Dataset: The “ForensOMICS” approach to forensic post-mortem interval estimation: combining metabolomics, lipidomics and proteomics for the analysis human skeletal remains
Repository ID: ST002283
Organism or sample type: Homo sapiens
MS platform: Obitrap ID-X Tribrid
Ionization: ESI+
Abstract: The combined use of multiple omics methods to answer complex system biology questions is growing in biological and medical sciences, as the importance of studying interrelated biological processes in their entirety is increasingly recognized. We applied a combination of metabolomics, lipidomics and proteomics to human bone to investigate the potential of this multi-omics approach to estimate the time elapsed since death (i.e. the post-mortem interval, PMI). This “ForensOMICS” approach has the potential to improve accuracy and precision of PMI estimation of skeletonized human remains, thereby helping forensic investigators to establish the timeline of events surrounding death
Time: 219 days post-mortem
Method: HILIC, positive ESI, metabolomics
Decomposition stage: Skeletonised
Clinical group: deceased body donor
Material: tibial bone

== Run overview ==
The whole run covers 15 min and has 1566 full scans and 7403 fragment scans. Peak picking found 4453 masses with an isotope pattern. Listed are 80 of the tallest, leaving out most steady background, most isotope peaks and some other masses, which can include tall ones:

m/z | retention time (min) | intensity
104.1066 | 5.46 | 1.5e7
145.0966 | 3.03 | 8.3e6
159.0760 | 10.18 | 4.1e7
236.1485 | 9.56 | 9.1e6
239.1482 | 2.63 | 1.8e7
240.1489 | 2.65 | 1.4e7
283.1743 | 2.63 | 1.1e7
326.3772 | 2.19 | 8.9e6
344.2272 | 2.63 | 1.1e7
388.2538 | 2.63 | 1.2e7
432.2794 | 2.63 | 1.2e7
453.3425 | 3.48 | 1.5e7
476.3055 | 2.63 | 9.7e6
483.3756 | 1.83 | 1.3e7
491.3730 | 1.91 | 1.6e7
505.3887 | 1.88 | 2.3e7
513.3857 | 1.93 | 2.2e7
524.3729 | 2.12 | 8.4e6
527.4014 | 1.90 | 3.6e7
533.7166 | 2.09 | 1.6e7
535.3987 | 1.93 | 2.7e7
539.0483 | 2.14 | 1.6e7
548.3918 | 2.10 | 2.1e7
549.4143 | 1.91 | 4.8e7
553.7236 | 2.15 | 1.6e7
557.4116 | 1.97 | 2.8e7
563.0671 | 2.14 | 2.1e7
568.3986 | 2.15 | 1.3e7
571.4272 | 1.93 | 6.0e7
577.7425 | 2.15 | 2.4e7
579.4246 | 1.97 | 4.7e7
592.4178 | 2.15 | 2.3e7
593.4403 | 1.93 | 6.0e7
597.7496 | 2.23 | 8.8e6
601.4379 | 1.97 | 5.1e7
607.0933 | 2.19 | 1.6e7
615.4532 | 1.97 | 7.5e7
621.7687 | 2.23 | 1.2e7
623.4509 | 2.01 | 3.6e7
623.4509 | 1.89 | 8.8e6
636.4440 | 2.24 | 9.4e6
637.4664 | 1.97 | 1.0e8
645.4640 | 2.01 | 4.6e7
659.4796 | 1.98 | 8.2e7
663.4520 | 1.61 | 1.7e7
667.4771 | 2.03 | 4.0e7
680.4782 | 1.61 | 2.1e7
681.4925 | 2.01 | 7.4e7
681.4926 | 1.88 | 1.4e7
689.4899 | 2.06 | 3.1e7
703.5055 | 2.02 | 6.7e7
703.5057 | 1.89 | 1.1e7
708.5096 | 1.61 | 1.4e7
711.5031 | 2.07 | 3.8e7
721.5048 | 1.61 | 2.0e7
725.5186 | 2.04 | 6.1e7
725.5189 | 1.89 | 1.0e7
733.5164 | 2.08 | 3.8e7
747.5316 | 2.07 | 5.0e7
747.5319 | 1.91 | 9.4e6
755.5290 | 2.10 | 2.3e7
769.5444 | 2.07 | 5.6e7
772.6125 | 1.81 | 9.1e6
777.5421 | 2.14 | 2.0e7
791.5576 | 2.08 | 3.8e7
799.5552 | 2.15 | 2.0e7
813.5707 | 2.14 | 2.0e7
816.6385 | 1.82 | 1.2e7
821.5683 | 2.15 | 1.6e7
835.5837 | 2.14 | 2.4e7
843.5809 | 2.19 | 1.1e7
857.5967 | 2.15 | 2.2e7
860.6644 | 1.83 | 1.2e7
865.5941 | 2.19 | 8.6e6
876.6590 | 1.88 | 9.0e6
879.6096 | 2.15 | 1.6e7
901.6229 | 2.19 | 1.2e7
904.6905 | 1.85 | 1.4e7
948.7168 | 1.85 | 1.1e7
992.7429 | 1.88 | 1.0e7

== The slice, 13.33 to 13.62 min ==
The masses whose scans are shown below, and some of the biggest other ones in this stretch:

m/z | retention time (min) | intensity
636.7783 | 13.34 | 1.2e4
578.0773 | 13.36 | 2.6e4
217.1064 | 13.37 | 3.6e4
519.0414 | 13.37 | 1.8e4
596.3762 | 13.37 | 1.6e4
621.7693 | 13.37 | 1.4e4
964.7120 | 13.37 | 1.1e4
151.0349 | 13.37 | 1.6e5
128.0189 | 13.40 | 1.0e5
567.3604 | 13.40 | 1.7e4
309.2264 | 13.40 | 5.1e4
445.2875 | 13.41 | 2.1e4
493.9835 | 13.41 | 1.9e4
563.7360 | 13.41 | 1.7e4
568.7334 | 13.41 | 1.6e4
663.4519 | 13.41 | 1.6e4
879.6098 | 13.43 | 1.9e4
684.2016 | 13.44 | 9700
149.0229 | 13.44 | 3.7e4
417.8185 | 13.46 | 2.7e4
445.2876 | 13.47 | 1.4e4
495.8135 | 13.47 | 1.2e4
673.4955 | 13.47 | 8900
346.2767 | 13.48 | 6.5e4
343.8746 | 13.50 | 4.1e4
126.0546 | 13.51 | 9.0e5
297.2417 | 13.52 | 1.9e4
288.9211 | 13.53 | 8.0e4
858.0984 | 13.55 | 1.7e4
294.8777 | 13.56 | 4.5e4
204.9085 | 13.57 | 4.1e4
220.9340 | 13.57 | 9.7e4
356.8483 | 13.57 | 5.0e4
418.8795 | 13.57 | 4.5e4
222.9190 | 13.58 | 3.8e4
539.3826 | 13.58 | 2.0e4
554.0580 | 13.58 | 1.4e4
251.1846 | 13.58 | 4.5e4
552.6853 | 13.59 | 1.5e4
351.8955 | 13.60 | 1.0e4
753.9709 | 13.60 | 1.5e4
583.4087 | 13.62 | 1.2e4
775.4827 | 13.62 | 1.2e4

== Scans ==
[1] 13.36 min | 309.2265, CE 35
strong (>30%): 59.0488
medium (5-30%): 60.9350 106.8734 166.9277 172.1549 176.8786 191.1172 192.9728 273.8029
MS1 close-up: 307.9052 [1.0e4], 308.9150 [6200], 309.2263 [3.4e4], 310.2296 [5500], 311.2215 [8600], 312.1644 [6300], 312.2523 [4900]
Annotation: Tentatively PPG (5), CC(O)COC(C)COC(C)COC(C)COC(C)CO (C15H32O6, [M+H]+). Some main peaks are unassigned, so the spectrum may be mixed.

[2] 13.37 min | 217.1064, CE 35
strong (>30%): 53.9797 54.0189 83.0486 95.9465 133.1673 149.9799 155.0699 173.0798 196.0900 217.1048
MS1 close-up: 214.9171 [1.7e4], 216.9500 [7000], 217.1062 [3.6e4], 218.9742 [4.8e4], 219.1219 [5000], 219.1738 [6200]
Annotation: Tentative composition C10H17O5+. This scan alone may not settle the call. Some main peaks are unassigned, so the spectrum may be mixed.

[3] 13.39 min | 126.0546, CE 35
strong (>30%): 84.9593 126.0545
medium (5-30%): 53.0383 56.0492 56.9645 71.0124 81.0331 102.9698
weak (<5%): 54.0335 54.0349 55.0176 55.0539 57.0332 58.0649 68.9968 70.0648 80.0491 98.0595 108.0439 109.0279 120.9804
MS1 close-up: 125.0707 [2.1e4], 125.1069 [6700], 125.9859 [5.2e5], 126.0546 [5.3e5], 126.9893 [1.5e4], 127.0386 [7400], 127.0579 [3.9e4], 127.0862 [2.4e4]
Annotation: C6H8NO2+; most likely C6H7NO2 as [M+H]+. No structure assigned. The spectrum may be mixed.

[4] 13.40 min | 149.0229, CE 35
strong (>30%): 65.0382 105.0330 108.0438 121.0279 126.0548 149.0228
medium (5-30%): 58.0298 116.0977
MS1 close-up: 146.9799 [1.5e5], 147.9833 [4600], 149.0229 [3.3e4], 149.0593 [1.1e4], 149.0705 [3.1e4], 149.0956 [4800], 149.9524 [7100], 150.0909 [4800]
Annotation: Ion formula C8H5O3+; adduct and structure open. The spectrum may be mixed.

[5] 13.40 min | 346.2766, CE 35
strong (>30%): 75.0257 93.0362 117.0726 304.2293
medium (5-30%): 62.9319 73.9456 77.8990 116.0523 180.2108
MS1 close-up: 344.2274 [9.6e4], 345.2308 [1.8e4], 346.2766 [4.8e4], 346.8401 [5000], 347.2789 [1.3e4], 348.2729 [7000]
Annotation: Precursor loses C3H6 to 304.2293. Candidate ion formulas, none certain: C19H40NO2S+, score 0.52. The first would be C19H39NO2S as [M+H]+. Assuming C19H40NO2S+: assigned product ions: 304.2293 C16H34NO2S+, 117.0726 C6H13S+, 116.0523 C5H10NS+, 93.0362 C3H9OS+, 75.0257 C3H7S+. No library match.

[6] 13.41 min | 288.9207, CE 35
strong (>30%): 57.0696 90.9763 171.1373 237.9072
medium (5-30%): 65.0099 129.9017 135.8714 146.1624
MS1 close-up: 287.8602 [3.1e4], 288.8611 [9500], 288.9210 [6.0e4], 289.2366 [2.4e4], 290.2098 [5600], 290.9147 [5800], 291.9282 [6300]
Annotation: Formula: undetermined. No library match.

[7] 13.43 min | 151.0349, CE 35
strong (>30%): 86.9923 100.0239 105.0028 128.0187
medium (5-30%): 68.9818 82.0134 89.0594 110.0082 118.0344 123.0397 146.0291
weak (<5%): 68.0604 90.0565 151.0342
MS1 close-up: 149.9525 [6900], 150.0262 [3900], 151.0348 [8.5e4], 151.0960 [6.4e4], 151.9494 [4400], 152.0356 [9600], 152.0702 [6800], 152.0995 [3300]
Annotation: Reads as magnesium adduct ion (MgC5H7N2O2+).

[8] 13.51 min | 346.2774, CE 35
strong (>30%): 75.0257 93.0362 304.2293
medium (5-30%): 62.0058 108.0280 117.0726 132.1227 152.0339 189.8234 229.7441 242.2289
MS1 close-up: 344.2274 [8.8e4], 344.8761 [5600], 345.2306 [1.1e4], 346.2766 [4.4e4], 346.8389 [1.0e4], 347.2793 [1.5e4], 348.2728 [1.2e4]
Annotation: Precursor loses C3H6 to 304.2293. Candidate ion formulas, none certain: C19H40NO2S+, score 0.30. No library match.

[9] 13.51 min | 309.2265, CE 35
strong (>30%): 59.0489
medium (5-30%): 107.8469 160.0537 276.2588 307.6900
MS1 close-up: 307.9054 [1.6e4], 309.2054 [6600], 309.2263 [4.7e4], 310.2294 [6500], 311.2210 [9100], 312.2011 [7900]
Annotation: Tentatively PPG (5), CC(O)COC(C)COC(C)COC(C)COC(C)CO (C15H32O6, [M+H]+).
Peak formulas, by exact mass:
  59.0489 = C3H7O+
Ranked candidates for C15H32O6 [M+H]+:
  52% PPG (5), CC(O)COC(C)COC(C)COC(C)COC(C)CO
  48% none of these

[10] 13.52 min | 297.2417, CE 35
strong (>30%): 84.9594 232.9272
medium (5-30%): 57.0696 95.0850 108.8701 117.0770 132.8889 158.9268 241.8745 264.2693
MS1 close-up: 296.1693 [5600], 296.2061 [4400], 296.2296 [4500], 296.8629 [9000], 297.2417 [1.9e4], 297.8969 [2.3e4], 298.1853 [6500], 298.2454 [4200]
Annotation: Ion formula C18H33O3+; adduct and structure open. This scan alone may not settle the call. Some main peaks are unassigned, so the spectrum may be mixed.

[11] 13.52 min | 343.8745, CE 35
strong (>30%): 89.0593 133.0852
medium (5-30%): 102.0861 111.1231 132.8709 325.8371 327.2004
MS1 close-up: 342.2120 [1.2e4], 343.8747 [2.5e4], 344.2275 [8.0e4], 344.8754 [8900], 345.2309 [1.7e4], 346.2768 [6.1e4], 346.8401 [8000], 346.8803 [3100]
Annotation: Formula: undetermined. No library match. The spectrum may be mixed.

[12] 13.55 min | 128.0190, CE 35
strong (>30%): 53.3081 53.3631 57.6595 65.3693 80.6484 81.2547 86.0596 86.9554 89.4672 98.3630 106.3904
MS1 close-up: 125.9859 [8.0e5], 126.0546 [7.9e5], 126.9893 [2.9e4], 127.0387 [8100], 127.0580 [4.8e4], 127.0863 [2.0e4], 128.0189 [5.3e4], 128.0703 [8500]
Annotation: Likely inorganic or metal-containing ion. This scan alone may not settle the call.

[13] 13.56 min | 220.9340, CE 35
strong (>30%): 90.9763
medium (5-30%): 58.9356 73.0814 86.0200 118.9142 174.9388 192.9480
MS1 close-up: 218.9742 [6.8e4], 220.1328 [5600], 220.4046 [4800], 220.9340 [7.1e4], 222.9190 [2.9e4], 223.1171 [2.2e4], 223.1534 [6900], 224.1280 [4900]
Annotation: Likely inorganic or metal-containing ion.

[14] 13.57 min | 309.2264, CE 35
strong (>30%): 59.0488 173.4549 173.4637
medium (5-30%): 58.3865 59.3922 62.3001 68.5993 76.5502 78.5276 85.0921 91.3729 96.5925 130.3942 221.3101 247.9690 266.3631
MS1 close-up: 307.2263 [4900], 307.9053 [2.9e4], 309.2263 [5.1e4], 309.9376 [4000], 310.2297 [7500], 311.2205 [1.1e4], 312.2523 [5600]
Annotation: Tentatively PPG (5), CC(O)COC(C)COC(C)COC(C)COC(C)CO (C15H32O6, [M+H]+). Some main peaks are unassigned, so the spectrum may be mixed.

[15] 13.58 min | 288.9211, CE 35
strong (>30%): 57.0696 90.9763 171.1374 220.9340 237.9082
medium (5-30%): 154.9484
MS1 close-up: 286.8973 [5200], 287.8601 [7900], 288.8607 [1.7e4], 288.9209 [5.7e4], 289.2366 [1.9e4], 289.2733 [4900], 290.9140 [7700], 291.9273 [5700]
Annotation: Formula: undetermined. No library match.

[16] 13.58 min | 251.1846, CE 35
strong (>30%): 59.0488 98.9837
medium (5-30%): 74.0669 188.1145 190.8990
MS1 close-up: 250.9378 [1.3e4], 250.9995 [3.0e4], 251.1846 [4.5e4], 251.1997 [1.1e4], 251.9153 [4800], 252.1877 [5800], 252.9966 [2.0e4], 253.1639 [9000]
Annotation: Tentative composition C12H27O5+. Some main peaks are unassigned, so the spectrum may be mixed. The spectrum may be mixed.

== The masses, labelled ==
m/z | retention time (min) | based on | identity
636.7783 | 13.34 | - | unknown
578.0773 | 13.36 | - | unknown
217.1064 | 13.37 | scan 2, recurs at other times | tentatively C10H17O5+ (the spectrum may be mixed) (perhaps background, or a peak's tail)
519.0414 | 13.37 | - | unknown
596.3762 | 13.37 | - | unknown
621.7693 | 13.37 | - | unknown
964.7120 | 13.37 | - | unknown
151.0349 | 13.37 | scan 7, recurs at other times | probably a magnesium adduct ion (perhaps background, or a peak's tail)
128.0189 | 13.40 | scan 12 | probably an inorganic or metal-containing ion
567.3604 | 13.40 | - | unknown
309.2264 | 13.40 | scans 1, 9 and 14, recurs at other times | tentatively PPG (5), C15H32O6 [M+H]+ (the spectrum may be mixed), usually a lab contaminant (perhaps background, or a peak's tail)
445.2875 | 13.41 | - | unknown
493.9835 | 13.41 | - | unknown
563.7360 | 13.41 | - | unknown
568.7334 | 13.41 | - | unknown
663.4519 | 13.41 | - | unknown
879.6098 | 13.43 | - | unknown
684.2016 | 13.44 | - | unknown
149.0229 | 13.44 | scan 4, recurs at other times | probably C8H5O3+ (the spectrum may be mixed) (perhaps background, or a peak's tail)
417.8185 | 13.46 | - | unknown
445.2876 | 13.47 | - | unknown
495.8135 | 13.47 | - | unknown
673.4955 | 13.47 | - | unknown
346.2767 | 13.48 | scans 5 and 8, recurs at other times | unknown (perhaps background, or a peak's tail)
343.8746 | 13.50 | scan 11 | unknown
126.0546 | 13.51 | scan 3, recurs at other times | probably C6H7NO2 [M+H]+ (the spectrum may be mixed) (perhaps background, or a peak's tail)
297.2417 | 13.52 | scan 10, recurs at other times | probably C18H33O3+ (the spectrum may be mixed) (perhaps background, or a peak's tail)
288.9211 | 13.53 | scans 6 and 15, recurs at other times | unknown (perhaps background, or a peak's tail)
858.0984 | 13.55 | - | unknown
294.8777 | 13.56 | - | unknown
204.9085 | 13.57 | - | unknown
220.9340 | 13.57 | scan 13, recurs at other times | probably an inorganic or metal-containing ion (perhaps background, or a peak's tail)
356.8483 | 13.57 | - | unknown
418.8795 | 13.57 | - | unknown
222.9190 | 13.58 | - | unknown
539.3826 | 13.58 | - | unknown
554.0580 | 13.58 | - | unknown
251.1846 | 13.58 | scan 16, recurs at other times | tentatively C12H27O5+ (the spectrum may be mixed) (perhaps background, or a peak's tail)
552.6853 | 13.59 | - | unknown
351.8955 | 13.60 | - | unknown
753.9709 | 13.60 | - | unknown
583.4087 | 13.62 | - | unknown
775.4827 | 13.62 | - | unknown